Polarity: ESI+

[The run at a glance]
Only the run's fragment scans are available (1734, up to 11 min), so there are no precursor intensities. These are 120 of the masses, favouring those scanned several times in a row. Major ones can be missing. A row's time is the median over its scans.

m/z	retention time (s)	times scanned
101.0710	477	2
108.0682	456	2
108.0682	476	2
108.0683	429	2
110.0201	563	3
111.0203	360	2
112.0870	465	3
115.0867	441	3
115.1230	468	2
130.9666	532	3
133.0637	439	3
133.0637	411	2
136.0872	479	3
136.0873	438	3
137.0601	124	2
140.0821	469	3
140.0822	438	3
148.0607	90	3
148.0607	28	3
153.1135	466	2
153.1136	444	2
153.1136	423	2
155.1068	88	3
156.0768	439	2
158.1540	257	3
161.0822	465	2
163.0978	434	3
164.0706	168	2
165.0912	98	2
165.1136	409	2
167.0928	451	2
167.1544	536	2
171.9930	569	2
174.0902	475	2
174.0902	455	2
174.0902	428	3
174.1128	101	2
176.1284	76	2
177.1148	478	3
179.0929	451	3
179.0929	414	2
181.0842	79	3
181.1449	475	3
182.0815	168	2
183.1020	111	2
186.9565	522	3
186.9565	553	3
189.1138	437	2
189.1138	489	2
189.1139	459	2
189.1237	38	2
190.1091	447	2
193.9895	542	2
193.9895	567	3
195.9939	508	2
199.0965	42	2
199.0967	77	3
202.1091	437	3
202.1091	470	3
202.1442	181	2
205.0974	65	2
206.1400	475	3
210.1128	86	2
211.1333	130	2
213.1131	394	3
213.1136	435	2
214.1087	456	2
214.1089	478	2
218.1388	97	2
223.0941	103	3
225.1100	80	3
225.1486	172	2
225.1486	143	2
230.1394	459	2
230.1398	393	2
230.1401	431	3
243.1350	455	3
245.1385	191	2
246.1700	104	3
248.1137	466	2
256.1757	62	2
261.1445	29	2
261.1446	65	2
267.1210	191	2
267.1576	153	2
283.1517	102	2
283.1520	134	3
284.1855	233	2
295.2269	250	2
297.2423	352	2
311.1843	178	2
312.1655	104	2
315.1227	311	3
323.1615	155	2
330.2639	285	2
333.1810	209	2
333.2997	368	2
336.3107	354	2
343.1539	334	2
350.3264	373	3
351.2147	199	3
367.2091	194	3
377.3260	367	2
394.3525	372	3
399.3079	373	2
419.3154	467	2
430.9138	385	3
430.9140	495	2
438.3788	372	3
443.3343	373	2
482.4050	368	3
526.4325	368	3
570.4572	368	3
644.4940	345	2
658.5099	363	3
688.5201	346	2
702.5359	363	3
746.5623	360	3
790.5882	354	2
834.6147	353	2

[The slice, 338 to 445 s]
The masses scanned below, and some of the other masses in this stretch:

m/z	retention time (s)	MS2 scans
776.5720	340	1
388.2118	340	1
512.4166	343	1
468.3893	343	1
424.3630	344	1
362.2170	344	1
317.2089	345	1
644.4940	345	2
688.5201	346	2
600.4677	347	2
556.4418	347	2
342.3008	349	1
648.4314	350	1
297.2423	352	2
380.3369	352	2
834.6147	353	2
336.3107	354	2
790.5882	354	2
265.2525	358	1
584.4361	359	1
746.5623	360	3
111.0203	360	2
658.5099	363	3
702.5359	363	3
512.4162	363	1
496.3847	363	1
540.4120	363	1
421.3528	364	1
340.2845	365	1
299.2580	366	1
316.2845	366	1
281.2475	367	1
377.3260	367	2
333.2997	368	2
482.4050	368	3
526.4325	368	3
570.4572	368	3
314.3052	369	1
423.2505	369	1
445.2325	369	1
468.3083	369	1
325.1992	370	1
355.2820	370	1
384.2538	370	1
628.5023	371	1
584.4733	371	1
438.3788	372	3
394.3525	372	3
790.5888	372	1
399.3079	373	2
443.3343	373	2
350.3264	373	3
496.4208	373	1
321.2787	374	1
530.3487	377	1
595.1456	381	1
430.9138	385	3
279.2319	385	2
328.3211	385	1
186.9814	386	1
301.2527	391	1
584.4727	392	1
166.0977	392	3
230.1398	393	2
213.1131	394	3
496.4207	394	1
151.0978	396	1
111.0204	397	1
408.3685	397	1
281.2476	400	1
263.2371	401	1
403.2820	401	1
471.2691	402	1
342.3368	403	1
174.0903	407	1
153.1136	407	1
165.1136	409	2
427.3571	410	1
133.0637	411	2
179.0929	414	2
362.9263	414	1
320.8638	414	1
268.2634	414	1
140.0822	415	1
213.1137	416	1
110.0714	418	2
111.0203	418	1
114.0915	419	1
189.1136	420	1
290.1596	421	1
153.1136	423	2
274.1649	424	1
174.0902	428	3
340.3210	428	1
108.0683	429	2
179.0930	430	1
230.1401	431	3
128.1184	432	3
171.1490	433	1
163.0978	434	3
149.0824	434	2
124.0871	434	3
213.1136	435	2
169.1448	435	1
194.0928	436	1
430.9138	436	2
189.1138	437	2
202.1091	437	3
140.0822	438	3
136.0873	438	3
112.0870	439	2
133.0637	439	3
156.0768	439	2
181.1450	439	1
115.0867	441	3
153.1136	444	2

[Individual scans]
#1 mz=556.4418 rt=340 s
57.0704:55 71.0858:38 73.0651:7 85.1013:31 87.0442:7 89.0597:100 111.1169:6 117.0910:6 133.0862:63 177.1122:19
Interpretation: [M+NH4]+ of C28H58O9; probably Octaethylene glycol monododecyl ether, CCCCCCCCCCCCOCCOCCOCCOCCOCCOCCOCCOCCO or a near isomer. Likely class: Organooxygen compounds.
Annotated peaks:
177.1122 C8H17O4+
133.0862 C6H13O3+
117.0910 C6H13O2+
111.1169 C8H15+
89.0597 C4H9O2+
87.0442 C4H7O2+
85.1013 C6H13+
73.0651 C4H9O+
71.0858 C5H11+
57.0704 C4H9+

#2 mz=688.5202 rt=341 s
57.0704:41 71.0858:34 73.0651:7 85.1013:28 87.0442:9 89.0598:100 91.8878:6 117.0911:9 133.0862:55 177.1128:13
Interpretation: Tentatively CCCCCCCCCCCCOCCOCCOCCOCCOCCOCCOCCOCCOCCOCCOCCO or a related isomer (C34H70O12, [M+NH4]+). Likely class: Organooxygen compounds.
Annotated peaks:
177.1128 C8H17O4+
133.0862 C6H13O3+
117.0911 C6H13O2+
89.0598 C4H9O2+
87.0442 C4H7O2+
85.1013 C6H13+
73.0651 C4H9O+
71.0858 C5H11+
57.0704 C4H9+

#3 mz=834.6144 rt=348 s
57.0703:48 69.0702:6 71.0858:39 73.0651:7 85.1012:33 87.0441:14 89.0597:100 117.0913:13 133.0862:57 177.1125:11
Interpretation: C41H88NO15+; most likely C41H84O15 as [M+NH4]+. No structure assigned.
Candidates for C41H84O15 [M+NH4]+, with the chance of each:
CCCCCCCCCCCCCOCCOCCOCCOCCOCCOCCOCCOCCOCCOCCOCCOCCOCCOCCO, p=28%
CC(C)CCCCCCCCCCOCCOCCOCCOCCOCCOCCOCCOCCOCCOCCOCCOCCOCCOCCO, p=6%
none of these, p=66%
Annotated peaks:
177.1125 C8H17O4+
133.0862 C6H13O3+
117.0913 C6H13O2+
89.0597 C4H9O2+
87.0441 C4H7O2+
85.1012 C6H13+
73.0651 C4H9O+
71.0858 C5H11+
69.0702 C5H9+
57.0703 C4H9+

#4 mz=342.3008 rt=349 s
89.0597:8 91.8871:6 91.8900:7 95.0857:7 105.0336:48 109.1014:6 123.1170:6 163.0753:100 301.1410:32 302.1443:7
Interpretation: Ion formula probably C20H40NO3+.

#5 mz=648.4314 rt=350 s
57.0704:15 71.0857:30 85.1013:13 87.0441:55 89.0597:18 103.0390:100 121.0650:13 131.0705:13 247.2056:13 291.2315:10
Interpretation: C33H62NO11+; most likely C33H58O11 as [M+NH4]+. No structure assigned.
Candidates for C33H58O11 [M+NH4]+, with the chance of each:
CCCCCCCCCc1ccc(OCCOCCOCCOCCOCCOCCOCCOCCOCC(=O)O)cc1 (in silico), p=11%
CCC(C)CCC(CC)c1ccc(OCCOCCOCCOCCOCCOCCOCCOCCOCC(=O)O)cc1, p=5%
none of these, p=84%
Annotated peaks:
291.2315 C19H31O2+
247.2056 C17H27O+
131.0705 C6H11O3+
121.0650 C8H9O+
103.0390 C4H7O3+
89.0597 C4H9O2+
87.0441 C4H7O2+
85.1013 C6H13+
71.0857 C5H11+
57.0704 C4H9+

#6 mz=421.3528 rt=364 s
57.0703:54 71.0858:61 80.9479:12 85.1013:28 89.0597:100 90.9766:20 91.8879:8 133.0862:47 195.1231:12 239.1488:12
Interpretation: C23H49O6+; most likely C23H48O6 as [M+H]+. No structure assigned. Likely class: Organooxygen compounds.
Candidates for C23H48O6 [M+H]+, with the chance of each:
2-[2-[2-[2-(2-tridecoxyethoxy)ethoxy]ethoxy]ethoxy]ethanol, CCCCCCCCCCCCCOCCOCCOCCOCCOCCO, p=48%
none of these, p=52%
Annotated peaks:
239.1488 C10H23O6+
195.1231 C8H19O5+
85.1013 C6H13+
71.0858 C5H11+
57.0703 C4H9+

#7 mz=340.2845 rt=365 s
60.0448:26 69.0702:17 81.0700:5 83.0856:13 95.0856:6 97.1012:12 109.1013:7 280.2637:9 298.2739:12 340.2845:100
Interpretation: Ion formula C20H38NO3+; adduct and structure open.
Annotated peaks:
340.2845 C20H38NO3+ (precursor)
298.2739 C18H36NO2+
280.2637 C18H34NO+
109.1013 C8H13+
97.1012 C7H13+
95.0856 C7H11+
83.0856 C6H11+
81.0700 C6H9+
69.0702 C5H9+
60.0448 C2H6NO+

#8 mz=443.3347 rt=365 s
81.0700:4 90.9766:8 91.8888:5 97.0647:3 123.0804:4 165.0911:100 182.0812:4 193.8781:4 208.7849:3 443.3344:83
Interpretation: C23H48NaO6+; most likely C23H48O6 as [M+Na]+. No structure assigned. Likely class: Organooxygen compounds. Another ion of the same compound would help confirm this.
Annotated peaks:
443.3344 C23H48NaO6+ (precursor)
165.0911 C10H13O2+

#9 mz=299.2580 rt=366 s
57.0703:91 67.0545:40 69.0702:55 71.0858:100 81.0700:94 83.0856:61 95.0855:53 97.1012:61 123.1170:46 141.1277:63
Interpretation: Ion formula C18H35O3+; adduct and structure open. Likely class: Fatty Acyls.
Annotated peaks:
141.1277 C9H17O+
123.1170 C9H15+
97.1012 C7H13+
95.0855 C7H11+
83.0856 C6H11+
81.0700 C6H9+
71.0858 C5H11+
69.0702 C5H9+
67.0545 C5H7+
57.0703 C4H9+

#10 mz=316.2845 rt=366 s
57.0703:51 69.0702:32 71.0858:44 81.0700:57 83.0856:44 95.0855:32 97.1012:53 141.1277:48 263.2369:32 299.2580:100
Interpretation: Ion formula C18H38NO3+; adduct and structure open.
Annotated peaks:
299.2580 C18H35O3+
263.2369 C18H31O+
141.1277 C9H17O+
97.1012 C7H13+
95.0855 C7H11+
83.0856 C6H11+
81.0700 C6H9+
71.0858 C5H11+
69.0702 C5H9+
57.0703 C4H9+

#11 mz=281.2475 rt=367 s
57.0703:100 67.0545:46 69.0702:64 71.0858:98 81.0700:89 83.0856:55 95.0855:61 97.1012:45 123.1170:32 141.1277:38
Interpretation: Ion formula C18H33O2+; adduct and structure open.
Annotated peaks:
141.1277 C9H17O+
123.1170 C9H15+
97.1012 C7H13+
95.0855 C7H11+
83.0856 C6H11+
81.0700 C6H9+
71.0858 C5H11+
69.0702 C5H9+
67.0545 C5H7+
57.0703 C4H9+

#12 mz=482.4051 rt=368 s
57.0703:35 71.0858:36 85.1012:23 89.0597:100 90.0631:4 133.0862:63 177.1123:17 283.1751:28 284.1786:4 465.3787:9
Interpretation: C25H56NO7+; most likely C25H52O7 as [M+NH4]+. No structure assigned.
Annotated peaks:
465.3787 C25H53O7+
283.1751 C12H27O7+
85.1012 C6H13+
71.0858 C5H11+
57.0703 C4H9+

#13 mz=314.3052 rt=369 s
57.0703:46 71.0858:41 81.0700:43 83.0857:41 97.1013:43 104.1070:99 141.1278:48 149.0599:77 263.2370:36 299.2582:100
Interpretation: Ion formula probably C19H40NO2+.
Annotated peaks:
141.1278 C9H17O+
97.1013 C7H13+
83.0857 C6H11+
81.0700 C6H9+
71.0858 C5H11+
57.0703 C4H9+

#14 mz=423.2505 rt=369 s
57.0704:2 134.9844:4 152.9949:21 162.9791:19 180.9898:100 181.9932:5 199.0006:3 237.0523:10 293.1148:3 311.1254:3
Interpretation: Tentatively dibutyl 2-dibutoxyphosphorylbutanedioate, CCCCOC(=O)CC(C(=O)OCCCC)P(=O)(OCCCC)OCCCC (C20H39O7P, [M+H]+).
Candidates for C20H39O7P [M+H]+, with the chance of each:
dibutyl 2-dibutoxyphosphorylbutanedioate, CCCCOC(=O)CC(C(=O)OCCCC)P(=O)(OCCCC)OCCCC, p=64%
none of these, p=36%
Annotated peaks:
237.0523 C8H14O6P+
180.9898 C4H6O6P+
162.9791 C4H4O5P+
152.9949 C3H6O5P+
134.9844 C3H4O4P+

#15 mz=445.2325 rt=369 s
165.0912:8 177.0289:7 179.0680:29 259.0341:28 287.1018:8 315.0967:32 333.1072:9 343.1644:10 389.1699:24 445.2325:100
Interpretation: Appears at about the same time as scan 14, and the two masses fit one molecule, C20H39O7P, as [M+H]+ there and [M+Na]+ here. Tentatively dibutyl 2-dibutoxyphosphorylbutanedioate, CCCCOC(=O)CC(C(=O)OCCCC)P(=O)(OCCCC)OCCCC (C20H39O7P, [M+Na]+). Likely class: Organic phosphonic acids and derivatives.
Candidates for C20H39O7P [M+Na]+, with the chance of each:
dibutyl 2-dibutoxyphosphorylbutanedioate, CCCCOC(=O)CC(C(=O)OCCCC)P(=O)(OCCCC)OCCCC, p=53%
CC(C)COC(=O)CC(C(=O)OCC(C)C)P(=O)(OCC(C)C)OCC(C)C (in silico), p=6%
none of these, p=41%
Annotated peaks:
445.2325 C20H39NaO7P+ (precursor)
389.1699 C16H31NaO7P+
343.1644 C15H29NaO5P+
333.1072 C12H23NaO7P+
315.0967 C12H21NaO6P+
287.1018 C11H21NaO5P+
259.0341 C8H13NaO6P+
179.0680 C8H12NaO3+
177.0289 C4H11NaO4P+
165.0912 C10H13O2+

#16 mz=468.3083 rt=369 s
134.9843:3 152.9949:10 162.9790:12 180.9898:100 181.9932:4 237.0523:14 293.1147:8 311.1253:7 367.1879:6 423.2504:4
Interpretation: C22H47NO7P+; most likely C22H43O7P as [M+NH4]+. No structure assigned.
Annotated peaks:
423.2504 C20H40O7P+
367.1879 C16H32O7P+
311.1253 C12H24O7P+
237.0523 C8H14O6P+
180.9898 C4H6O6P+
162.9790 C4H4O5P+
152.9949 C3H6O5P+

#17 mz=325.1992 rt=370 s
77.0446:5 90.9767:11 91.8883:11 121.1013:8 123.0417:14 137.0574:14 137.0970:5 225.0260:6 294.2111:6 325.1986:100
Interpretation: Ion formula probably C16H30NaO5+. This scan alone may not settle the call.

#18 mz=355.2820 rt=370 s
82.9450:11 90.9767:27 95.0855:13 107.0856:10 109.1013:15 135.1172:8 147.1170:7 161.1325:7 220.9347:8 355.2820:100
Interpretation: Ion formula C19H40NaO4+; adduct and structure open. Another ion of the same compound would help confirm this.
Annotated peaks:
355.2820 C19H40NaO4+ (precursor)
161.1325 C12H17+
147.1170 C11H15+
135.1172 C10H15+
109.1013 C8H13+
107.0856 C8H11+
95.0855 C7H11+

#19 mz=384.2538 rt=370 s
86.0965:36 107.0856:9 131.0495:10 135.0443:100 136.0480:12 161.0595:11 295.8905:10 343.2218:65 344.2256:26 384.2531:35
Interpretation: Tentatively guineensine, CC(C)CNC(=O)C=CC=CCCCCCCC=Cc1ccc2c(c1)OCO2 or a related isomer (C24H33NO3, [M+H]+).
Candidates for C24H33NO3 [M+H]+, with the chance of each:
guineensine, CC(C)CNC(=O)C=CC=CCCCCCCC=Cc1ccc2c(c1)OCO2, p=36%
none of these, p=64%
Annotated peaks:
384.2531 C24H34NO3+ (precursor)
161.0595 C10H9O2+
135.0443 C8H7O2+
131.0495 C9H7O+
107.0856 C8H11+
86.0965 C5H12N+

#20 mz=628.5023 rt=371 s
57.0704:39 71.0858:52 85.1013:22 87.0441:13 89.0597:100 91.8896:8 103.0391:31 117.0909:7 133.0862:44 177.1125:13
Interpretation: C32H70NO10+; most likely C32H66O10 as [M+NH4]+. No structure assigned. Likely class: Organooxygen compounds.
Candidates for C32H66O10 [M+NH4]+, with the chance of each:
CCCCCCCCCCCCCCOCCOCCOCCOCCOCCOCCOCCOCCOCCO, p=50%
none of these, p=50%
Annotated peaks:
177.1125 C8H17O4+
133.0862 C6H13O3+
117.0909 C6H13O2+
103.0391 C4H7O3+
89.0597 C4H9O2+
87.0441 C4H7O2+
85.1013 C6H13+
71.0858 C5H11+
57.0704 C4H9+

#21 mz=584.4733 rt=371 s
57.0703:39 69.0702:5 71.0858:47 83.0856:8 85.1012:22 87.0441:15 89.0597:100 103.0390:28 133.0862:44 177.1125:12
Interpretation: C30H66NO9+; most likely C30H62O9 as [M+NH4]+. No structure assigned.
Candidates for C30H62O9 [M+NH4]+, with the chance of each:
CCCCCCCCCCCCCCOCCOCCOCCOCCOCCOCCOCCOCCO, p=50%
none of these, p=50%
Annotated peaks:
177.1125 C8H17O4+
133.0862 C6H13O3+
103.0390 C4H7O3+
89.0597 C4H9O2+
87.0441 C4H7O2+
85.1012 C6H13+
83.0856 C6H11+
71.0858 C5H11+
69.0702 C5H9+
57.0703 C4H9+

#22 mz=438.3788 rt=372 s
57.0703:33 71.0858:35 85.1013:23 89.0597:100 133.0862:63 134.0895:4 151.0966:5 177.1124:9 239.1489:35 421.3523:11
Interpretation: Appears at about the same time as scan 8, and the two masses fit one molecule, C23H48O6, as [M+Na]+ there and [M+NH4]+ here. The ion is then C23H52NO6+.
Annotated peaks:
421.3523 C23H49O6+
239.1489 C10H23O6+
151.0966 C6H15O4+
85.1013 C6H13+
71.0858 C5H11+
57.0703 C4H9+

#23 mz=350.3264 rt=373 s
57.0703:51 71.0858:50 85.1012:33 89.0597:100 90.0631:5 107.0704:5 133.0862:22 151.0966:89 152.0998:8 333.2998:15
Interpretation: Tentatively 2-[2-(2-tridecoxyethoxy)ethoxy]ethanol, CCCCCCCCCCCCCOCCOCCOCCO or a related isomer (C19H40O4, [M+NH4]+). Likely class: Organooxygen compounds.
Annotated peaks:
333.2998 C19H41O4+
151.0966 C6H15O4+
107.0704 C4H11O3+
85.1012 C6H13+
71.0858 C5H11+
57.0703 C4H9+

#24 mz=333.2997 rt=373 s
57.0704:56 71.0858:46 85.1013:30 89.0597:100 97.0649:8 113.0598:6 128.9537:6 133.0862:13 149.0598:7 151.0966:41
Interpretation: Tentatively 2-[2-(2-tridecoxyethoxy)ethoxy]ethanol, CCCCCCCCCCCCCOCCOCCOCCO or a related isomer (C19H40O4, [M+H]+). Likely class: Organooxygen compounds.
Annotated peaks:
151.0966 C6H15O4+
113.0598 C6H9O2+
97.0649 C6H9O+
85.1013 C6H13+
71.0858 C5H11+
57.0704 C4H9+

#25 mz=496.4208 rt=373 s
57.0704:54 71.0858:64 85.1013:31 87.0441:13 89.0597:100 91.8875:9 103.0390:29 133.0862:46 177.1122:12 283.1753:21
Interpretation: C26H58NO7+; most likely C26H54O7 as [M+NH4]+. No structure assigned.
Candidates for C26H54O7 [M+NH4]+, with the chance of each:
3,6,9,12,15,18-Hexaoxadotriacontan-1-ol, CCCCCCCCCCCCCCOCCOCCOCCOCCOCCOCCO, p=48%
none of these, p=52%
Annotated peaks:
283.1753 C12H27O7+
103.0390 C4H7O3+
87.0441 C4H7O2+
85.1013 C6H13+
71.0858 C5H11+
57.0704 C4H9+

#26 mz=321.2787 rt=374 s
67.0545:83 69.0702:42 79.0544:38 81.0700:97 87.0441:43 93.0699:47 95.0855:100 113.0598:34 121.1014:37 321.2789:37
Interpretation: Ion formula C21H37O2+; adduct and structure open.
Annotated peaks:
321.2789 C21H37O2+ (precursor)
121.1014 C9H13+
113.0598 C6H9O2+
95.0855 C7H11+
93.0699 C7H9+
87.0441 C4H7O2+
81.0700 C6H9+
79.0544 C6H7+
69.0702 C5H9+
67.0545 C5H7+

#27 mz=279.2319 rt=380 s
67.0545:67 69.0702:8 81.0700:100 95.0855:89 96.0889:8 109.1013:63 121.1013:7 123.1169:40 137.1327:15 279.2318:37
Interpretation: Ion formula C18H31O2+; adduct and structure open.
Annotated peaks:
279.2318 C18H31O2+ (precursor)
137.1327 C10H17+
123.1169 C9H15+
121.1013 C9H13+
109.1013 C8H13+
95.0855 C7H11+
81.0700 C6H9+
69.0702 C5H9+
67.0545 C5H7+

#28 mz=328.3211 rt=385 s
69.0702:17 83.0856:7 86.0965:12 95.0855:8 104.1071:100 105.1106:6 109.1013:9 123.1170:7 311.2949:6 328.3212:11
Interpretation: C20H42NO2+; most likely C20H41NO2 as [M+H]+. No structure assigned.
Annotated peaks:
328.3212 C20H42NO2+ (precursor)
311.2949 C20H39O2+
123.1170 C9H15+
109.1013 C8H13+
104.1071 C5H14NO+
95.0855 C7H11+
86.0965 C5H12N+
83.0856 C6H11+
69.0702 C5H9+

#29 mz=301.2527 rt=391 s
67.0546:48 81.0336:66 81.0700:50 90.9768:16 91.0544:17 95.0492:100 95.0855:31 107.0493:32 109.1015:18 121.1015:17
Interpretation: Ion formula C21H33O+; adduct and structure open.
Candidates, with the chance of each:
2-[(1E,8Z,11Z)-heptadeca-1,8,11-trienyl]furan, CCCCCC=CCC=CCCCCCC=Cc1ccco1 as [M+H]+, p=44%
1,4-Epoxy-16-hydroxyheneicos-1,3,12,14-tetraene, CCCCCC(O)C=CC=CCCCCCCCc1ccco1 as [M+H-H2O]+, p=9%
none of these, p=47%
Annotated peaks:
121.1015 C9H13+
109.1015 C8H13+
107.0493 C7H7O+
95.0855 C7H11+
95.0492 C6H7O+
91.0544 C7H7+
81.0700 C6H9+
81.0336 C5H5O+
67.0546 C5H7+

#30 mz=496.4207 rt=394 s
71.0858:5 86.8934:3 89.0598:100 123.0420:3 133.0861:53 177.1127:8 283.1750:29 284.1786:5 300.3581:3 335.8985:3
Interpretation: C26H58NO7+; most likely C26H54O7 as [M+NH4]+. No structure assigned.
Annotated peaks:
283.1750 C12H27O7+
71.0858 C5H11+

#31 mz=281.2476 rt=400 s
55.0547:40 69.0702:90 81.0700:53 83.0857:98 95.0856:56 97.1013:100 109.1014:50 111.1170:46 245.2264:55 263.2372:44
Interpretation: Ion formula C18H33O2+; adduct and structure open.
Annotated peaks:
263.2372 C18H31O+
245.2264 C18H29+
111.1170 C8H15+
109.1014 C8H13+
97.1013 C7H13+
95.0856 C7H11+
83.0857 C6H11+
81.0700 C6H9+
69.0702 C5H9+
55.0547 C4H7+

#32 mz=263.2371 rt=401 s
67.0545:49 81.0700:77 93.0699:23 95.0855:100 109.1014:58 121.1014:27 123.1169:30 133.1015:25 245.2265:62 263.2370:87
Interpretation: Ion formula C18H31O+; adduct and structure open. Likely class: Fatty Acyls.
Annotated peaks:
263.2370 C18H31O+ (precursor)
245.2265 C18H29+
133.1015 C10H13+
123.1169 C9H15+
121.1014 C9H13+
109.1014 C8H13+
95.0855 C7H11+
93.0699 C7H9+
81.0700 C6H9+
67.0545 C5H7+

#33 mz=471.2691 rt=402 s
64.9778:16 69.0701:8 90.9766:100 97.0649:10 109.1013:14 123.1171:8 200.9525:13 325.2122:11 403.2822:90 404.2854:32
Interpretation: Mass differences fit C6H10O4 to 325.2122. Small ions: 123.1171 C9H15+, 109.1013 C8H13+, 97.0649 C6H9O+, 69.0701 C5H9+. Formula: undetermined. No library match.

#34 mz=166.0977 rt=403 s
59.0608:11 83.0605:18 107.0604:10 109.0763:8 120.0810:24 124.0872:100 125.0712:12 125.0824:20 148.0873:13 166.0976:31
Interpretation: C8H12N3O+; most likely C8H11N3O as [M+H]+. No structure assigned.
Candidates for C8H11N3O [M+H]+, with the chance of each:
N-(2,5-dimethylpyrimidin-4-yl)acetamide, CC(=O)Nc1nc(C)ncc1C (in silico), p=9%
CC(=O)Nc1cnc(C)nc1C (in silico), p=4%
CC(=O)Nc1nc(C)cnc1C (in silico), p=4%
none of these, p=83%
Annotated peaks:
166.0976 C8H12N3O+ (precursor)
148.0873 C8H10N3+
125.0712 C6H9N2O+
124.0872 C6H10N3+
109.0763 C6H9N2+
107.0604 C6H7N2+
83.0605 C4H7N2+
59.0608 C2H7N2+

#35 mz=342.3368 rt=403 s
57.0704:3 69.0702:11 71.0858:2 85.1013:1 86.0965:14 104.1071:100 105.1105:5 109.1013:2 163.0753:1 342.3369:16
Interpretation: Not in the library, but it fragments like Palmitoylethanolamide (CCCCCCCCCCCCCCCC(=O)NCCO) offset by +42.0470 = +C3H6. Likely C21H43NO2, observed as [M+H]+. Probably C3H6 more (longer chain); the site is not known. Treat the relationship as a lead only.
Annotated peaks:
342.3369 C21H44NO2+ (precursor)
109.1013 C8H13+
104.1071 C5H14NO+
86.0965 C5H12N+
85.1013 C6H13+
71.0858 C5H11+
69.0702 C5H9+
57.0704 C4H9+

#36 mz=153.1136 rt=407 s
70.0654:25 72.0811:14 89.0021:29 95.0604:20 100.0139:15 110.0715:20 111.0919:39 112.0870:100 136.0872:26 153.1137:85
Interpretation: Ion formula C7H13N4+; adduct and structure open.
Annotated peaks:
153.1137 C7H13N4+ (precursor)
136.0872 C7H10N3+
112.0870 C5H10N3+
111.0919 C6H11N2+
110.0715 C5H8N3+
95.0604 C5H7N2+
72.0811 C4H10N+
70.0654 C4H8N+

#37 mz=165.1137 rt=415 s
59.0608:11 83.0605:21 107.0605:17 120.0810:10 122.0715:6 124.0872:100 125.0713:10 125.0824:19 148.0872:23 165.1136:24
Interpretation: Ion formula C8H13N4+; adduct and structure open.
Annotated peaks:
165.1136 C8H13N4+ (precursor)
148.0872 C8H10N3+
125.0824 C5H9N4+
124.0872 C6H10N3+
122.0715 C6H8N3+
107.0605 C6H7N2+
83.0605 C4H7N2+
59.0608 C2H7N2+

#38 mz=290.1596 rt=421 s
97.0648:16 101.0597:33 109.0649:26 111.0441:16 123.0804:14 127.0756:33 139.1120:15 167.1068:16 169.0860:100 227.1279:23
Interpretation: Ion formula C13H24NO6+; adduct and structure open.
Annotated peaks:
227.1279 C12H19O4+
169.0860 C9H13O3+
167.1068 C10H15O2+
139.1120 C9H15O+
127.0756 C7H11O2+
123.0804 C8H11O+
111.0441 C6H7O2+
109.0649 C7H9O+
101.0597 C5H9O2+
97.0648 C6H9O+

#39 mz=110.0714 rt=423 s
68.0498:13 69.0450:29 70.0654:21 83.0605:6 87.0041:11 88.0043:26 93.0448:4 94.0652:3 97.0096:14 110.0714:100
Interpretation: Ion formula C5H8N3+; adduct and structure open.
Annotated peaks:
110.0714 C5H8N3+ (precursor)
93.0448 C5H5N2+
83.0605 C4H7N2+
70.0654 C4H8N+
69.0450 C3H5N2+
68.0498 C4H6N+

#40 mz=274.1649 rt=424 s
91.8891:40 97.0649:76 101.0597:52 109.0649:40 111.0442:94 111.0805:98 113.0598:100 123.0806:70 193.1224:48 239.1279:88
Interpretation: Ion formula C13H24NO5+; adduct and structure open.
Annotated peaks:
239.1279 C13H19O4+
193.1224 C12H17O2+
123.0806 C8H11O+
113.0598 C6H9O2+
111.0805 C7H11O+
111.0442 C6H7O2+
109.0649 C7H9O+
101.0597 C5H9O2+
97.0649 C6H9O+

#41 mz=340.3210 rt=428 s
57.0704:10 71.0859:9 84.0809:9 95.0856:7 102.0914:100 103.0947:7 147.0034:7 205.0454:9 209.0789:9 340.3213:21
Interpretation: Ion formula C21H42NO2+; adduct and structure open.
Annotated peaks:
340.3213 C21H42NO2+ (precursor)
102.0914 C5H12NO+
95.0856 C7H11+
84.0809 C5H10N+
71.0859 C5H11+
57.0704 C4H9+

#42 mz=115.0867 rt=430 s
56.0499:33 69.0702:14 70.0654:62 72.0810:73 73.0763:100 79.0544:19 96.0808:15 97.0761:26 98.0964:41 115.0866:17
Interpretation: C5H11N2O+; most likely C5H10N2O as [M+H]+. No structure assigned.
Annotated peaks:
115.0866 C5H11N2O+ (precursor)
97.0761 C5H9N2+
73.0763 C3H9N2+
72.0810 C4H10N+
70.0654 C4H8N+
56.0499 C3H6N+

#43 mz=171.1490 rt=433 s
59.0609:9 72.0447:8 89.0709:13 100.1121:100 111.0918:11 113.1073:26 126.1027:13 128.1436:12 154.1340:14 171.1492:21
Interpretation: C9H19N2O+; most likely C9H18N2O as [M+H]+. No structure assigned.
Annotated peaks:
171.1492 C9H19N2O+ (precursor)
128.1436 C8H18N+
113.1073 C6H13N2+
111.0918 C6H11N2+
100.1121 C6H14N+
89.0709 C3H9N2O+
72.0447 C3H6NO+
59.0609 C2H7N2+

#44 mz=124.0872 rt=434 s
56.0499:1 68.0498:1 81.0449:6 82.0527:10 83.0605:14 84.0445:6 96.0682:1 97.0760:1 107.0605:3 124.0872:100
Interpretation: Ion formula C6H10N3+; adduct and structure open.
Annotated peaks:
124.0872 C6H10N3+ (precursor)
107.0605 C6H7N2+
97.0760 C5H9N2+
83.0605 C4H7N2+
81.0449 C4H5N2+
68.0498 C4H6N+
56.0499 C3H6N+

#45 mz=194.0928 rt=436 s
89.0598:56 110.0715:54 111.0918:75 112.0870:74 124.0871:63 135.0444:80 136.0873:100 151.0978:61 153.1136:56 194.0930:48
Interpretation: Ion formula probably C9H12N3O2+.
Annotated peaks:
194.0930 C9H12N3O2+ (precursor)
136.0873 C7H10N3+
135.0444 C8H7O2+
124.0871 C6H10N3+
112.0870 C5H10N3+
111.0918 C6H11N2+
110.0715 C5H8N3+

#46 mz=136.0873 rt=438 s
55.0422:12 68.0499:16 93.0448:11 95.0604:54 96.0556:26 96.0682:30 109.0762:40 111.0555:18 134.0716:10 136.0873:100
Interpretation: Ion formula C7H10N3+; adduct and structure open.
Annotated peaks:
136.0873 C7H10N3+ (precursor)
109.0762 C6H9N2+
96.0556 C4H6N3+
95.0604 C5H7N2+
93.0448 C5H5N2+
68.0499 C4H6N+

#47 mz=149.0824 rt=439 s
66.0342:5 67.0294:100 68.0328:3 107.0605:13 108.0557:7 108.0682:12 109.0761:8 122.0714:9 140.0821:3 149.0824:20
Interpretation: Ion formula C7H9N4+; adduct and structure open.
Annotated peaks:
149.0824 C7H9N4+ (precursor)
122.0714 C6H8N3+
109.0761 C6H9N2+
108.0682 C6H8N2+•
108.0557 C5H6N3+
107.0605 C6H7N2+
67.0294 C3H3N2+
66.0342 C4H4N+

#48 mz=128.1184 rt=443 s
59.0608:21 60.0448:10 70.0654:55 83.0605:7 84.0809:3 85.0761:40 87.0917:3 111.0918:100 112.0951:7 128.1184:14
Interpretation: Ion formula C6H14N3+; adduct and structure open.
Candidates for C6H13N3 [M+H]+, with the chance of each:
2-(2-methyl-4,5-dihydroimidazol-1-yl)ethanamine, CC1=NCCN1CCN, p=10%
none of these, p=90%
Annotated peaks:
128.1184 C6H14N3+ (precursor)
111.0918 C6H11N2+
85.0761 C4H9N2+
83.0605 C4H7N2+
70.0654 C4H8N+
59.0608 C2H7N2+

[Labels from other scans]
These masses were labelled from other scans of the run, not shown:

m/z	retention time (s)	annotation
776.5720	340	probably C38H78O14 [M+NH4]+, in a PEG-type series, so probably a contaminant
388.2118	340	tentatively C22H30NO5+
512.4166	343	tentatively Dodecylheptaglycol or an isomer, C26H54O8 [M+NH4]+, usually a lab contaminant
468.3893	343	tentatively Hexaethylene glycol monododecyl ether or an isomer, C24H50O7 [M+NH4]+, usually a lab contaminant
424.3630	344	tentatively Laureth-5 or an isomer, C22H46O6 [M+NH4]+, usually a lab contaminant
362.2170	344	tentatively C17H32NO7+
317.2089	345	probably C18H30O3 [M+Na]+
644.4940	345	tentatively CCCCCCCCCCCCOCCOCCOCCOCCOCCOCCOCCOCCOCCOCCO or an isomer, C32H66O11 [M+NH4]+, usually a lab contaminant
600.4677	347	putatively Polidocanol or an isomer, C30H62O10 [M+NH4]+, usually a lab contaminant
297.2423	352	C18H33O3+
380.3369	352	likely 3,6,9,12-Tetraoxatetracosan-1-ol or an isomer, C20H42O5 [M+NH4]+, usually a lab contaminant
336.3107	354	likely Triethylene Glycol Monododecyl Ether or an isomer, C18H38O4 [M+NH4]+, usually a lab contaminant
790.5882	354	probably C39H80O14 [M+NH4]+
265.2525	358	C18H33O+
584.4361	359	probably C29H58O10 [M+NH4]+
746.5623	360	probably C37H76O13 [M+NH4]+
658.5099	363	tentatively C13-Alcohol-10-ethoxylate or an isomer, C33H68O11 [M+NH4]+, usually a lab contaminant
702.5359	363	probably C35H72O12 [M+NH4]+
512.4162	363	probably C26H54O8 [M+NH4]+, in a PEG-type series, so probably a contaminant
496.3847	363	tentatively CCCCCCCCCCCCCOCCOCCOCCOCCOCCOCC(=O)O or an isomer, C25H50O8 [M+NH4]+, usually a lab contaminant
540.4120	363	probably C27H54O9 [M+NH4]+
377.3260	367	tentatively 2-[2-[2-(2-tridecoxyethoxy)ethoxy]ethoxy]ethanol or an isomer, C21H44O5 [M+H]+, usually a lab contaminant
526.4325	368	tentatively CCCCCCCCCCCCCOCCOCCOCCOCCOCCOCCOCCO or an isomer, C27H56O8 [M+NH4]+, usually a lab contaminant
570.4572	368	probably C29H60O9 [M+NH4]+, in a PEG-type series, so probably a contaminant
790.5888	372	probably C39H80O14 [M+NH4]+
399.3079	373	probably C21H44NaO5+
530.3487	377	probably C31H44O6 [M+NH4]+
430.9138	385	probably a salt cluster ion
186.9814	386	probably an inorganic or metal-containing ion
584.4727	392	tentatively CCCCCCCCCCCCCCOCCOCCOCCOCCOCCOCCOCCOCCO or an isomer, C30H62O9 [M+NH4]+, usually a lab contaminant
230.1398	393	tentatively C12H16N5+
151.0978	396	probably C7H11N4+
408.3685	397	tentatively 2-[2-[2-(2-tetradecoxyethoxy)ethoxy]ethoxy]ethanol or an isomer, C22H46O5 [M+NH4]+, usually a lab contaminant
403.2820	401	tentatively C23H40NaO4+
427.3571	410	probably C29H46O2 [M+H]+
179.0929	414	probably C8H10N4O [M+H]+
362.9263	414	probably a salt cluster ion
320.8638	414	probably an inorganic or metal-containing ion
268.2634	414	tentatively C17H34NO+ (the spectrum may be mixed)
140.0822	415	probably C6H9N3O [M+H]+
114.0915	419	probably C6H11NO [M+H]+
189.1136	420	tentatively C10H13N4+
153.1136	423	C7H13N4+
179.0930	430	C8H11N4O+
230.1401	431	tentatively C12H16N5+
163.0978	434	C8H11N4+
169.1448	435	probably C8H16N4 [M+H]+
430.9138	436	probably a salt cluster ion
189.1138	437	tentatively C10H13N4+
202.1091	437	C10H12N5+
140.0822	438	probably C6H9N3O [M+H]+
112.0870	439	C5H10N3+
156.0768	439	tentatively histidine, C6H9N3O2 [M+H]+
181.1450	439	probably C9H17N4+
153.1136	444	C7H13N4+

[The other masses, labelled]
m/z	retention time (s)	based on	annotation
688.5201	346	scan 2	tentatively CCCCCCCCCCCCOCCOCCOCCOCCOCCOCCOCCOCCOCCOCCOCCO or an isomer, C34H70O12 [M+NH4]+, usually a lab contaminant
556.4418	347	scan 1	likely Octaethylene glycol monododecyl ether or an isomer, C28H58O9 [M+NH4]+, usually a lab contaminant
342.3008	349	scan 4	tentatively C20H40NO3+
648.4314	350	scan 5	probably C33H58O11 [M+NH4]+
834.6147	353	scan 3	probably C41H84O15 [M+NH4]+
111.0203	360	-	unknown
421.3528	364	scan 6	probably C23H48O6 [M+H]+
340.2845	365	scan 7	C20H38NO3+
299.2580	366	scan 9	C18H35O3+
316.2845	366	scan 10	C18H38NO3+
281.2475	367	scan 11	C18H33O2+
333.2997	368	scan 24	tentatively 2-[2-(2-tridecoxyethoxy)ethoxy]ethanol or an isomer, C19H40O4 [M+H]+, usually a lab contaminant
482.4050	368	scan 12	probably C25H52O7 [M+NH4]+, in a PEG-type series, so probably a contaminant
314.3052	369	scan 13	tentatively C19H40NO2+
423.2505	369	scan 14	tentatively dibutyl 2-dibutoxyphosphorylbutanedioate, C20H39O7P [M+H]+, usually a lab contaminant
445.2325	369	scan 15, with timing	probably [M+Na]+ of the molecule that gives 423.2505 (tentatively dibutyl 2-dibutoxyphosphorylbutanedioate), usually a lab contaminant
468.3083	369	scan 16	probably C22H43O7P [M+NH4]+
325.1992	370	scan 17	tentatively C16H30NaO5+
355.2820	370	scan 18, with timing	probably [M+Na]+ of the molecule that gives 333.2997 (tentatively 2-[2-(2-tridecoxyethoxy)ethoxy]ethanol or an isomer), usually a lab contaminant
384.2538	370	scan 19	tentatively guineensine or an isomer, C24H33NO3 [M+H]+
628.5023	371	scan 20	probably C32H66O10 [M+NH4]+
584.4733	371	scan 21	probably C30H62O9 [M+NH4]+
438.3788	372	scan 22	probably C23H48O6 [M+NH4]+, in a PEG-type series, so probably a contaminant
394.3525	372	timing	probably [M+NH4]+ of the molecule that gives 377.3260 (C21H44O5), usually a lab contaminant
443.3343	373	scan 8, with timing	probably [M+Na]+ of the molecule that gives 438.3788 (C23H48O6), in a PEG-type series, so probably a contaminant
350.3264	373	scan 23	tentatively 2-[2-(2-tridecoxyethoxy)ethoxy]ethanol or an isomer, C19H40O4 [M+NH4]+, usually a lab contaminant
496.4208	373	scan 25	probably C26H54O7 [M+NH4]+
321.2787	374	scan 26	C21H37O2+
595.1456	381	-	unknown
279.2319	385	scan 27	C18H31O2+
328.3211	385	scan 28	probably C20H41NO2 [M+H]+
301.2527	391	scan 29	C21H33O+
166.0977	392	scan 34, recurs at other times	probably C8H11N3O [M+H]+ (perhaps background, or a peak's tail)
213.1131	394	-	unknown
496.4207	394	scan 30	probably C26H54O7 [M+NH4]+
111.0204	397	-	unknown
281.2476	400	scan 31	C18H33O2+
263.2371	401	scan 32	C18H31O+
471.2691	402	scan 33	unknown
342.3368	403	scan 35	probably C21H43NO2 [M+H]+
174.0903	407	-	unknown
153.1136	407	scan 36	C7H13N4+
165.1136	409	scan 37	C8H13N4+
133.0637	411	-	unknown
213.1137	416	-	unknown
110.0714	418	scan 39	C5H8N3+
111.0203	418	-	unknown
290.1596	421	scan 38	C13H24NO6+
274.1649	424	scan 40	C13H24NO5+
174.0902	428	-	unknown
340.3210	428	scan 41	C21H42NO2+
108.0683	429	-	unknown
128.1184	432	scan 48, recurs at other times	C6H14N3+ (perhaps background, or a peak's tail)
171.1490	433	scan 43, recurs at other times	probably C9H18N2O [M+H]+ (perhaps background, or a peak's tail)
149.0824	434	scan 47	C7H9N4+
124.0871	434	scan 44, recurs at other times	C6H10N3+ (perhaps background, or a peak's tail)
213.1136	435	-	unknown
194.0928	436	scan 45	tentatively C9H12N3O2+
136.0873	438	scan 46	C7H10N3+
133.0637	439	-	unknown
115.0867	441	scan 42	probably C5H10N2O [M+H]+

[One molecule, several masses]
- At 367 s, 2 masses probably come from one molecule, tentatively 2-[2-[2-(2-tridecoxyethoxy)ethoxy]ethoxy]ethanol or an isomer (C21H44O5), usually a lab contaminant: 377.3260 [M+H]+ and 394.3525 [M+NH4]+.
- At 368 s, 2 masses probably come from one molecule, tentatively 2-[2-(2-tridecoxyethoxy)ethoxy]ethanol or an isomer (C19H40O4), usually a lab contaminant: 333.2997 [M+H]+ and 355.2820 [M+Na]+.
- At 369 s, 2 masses probably come from one molecule, tentatively dibutyl 2-dibutoxyphosphorylbutanedioate (C20H39O7P), usually a lab contaminant: 423.2505 [M+H]+ and 445.2325 [M+Na]+.
- At 372 s, 2 masses probably come from one molecule, C23H48O6, in a PEG-type series, so probably a contaminant: 438.3788 [M+NH4]+ and 443.3343 [M+Na]+.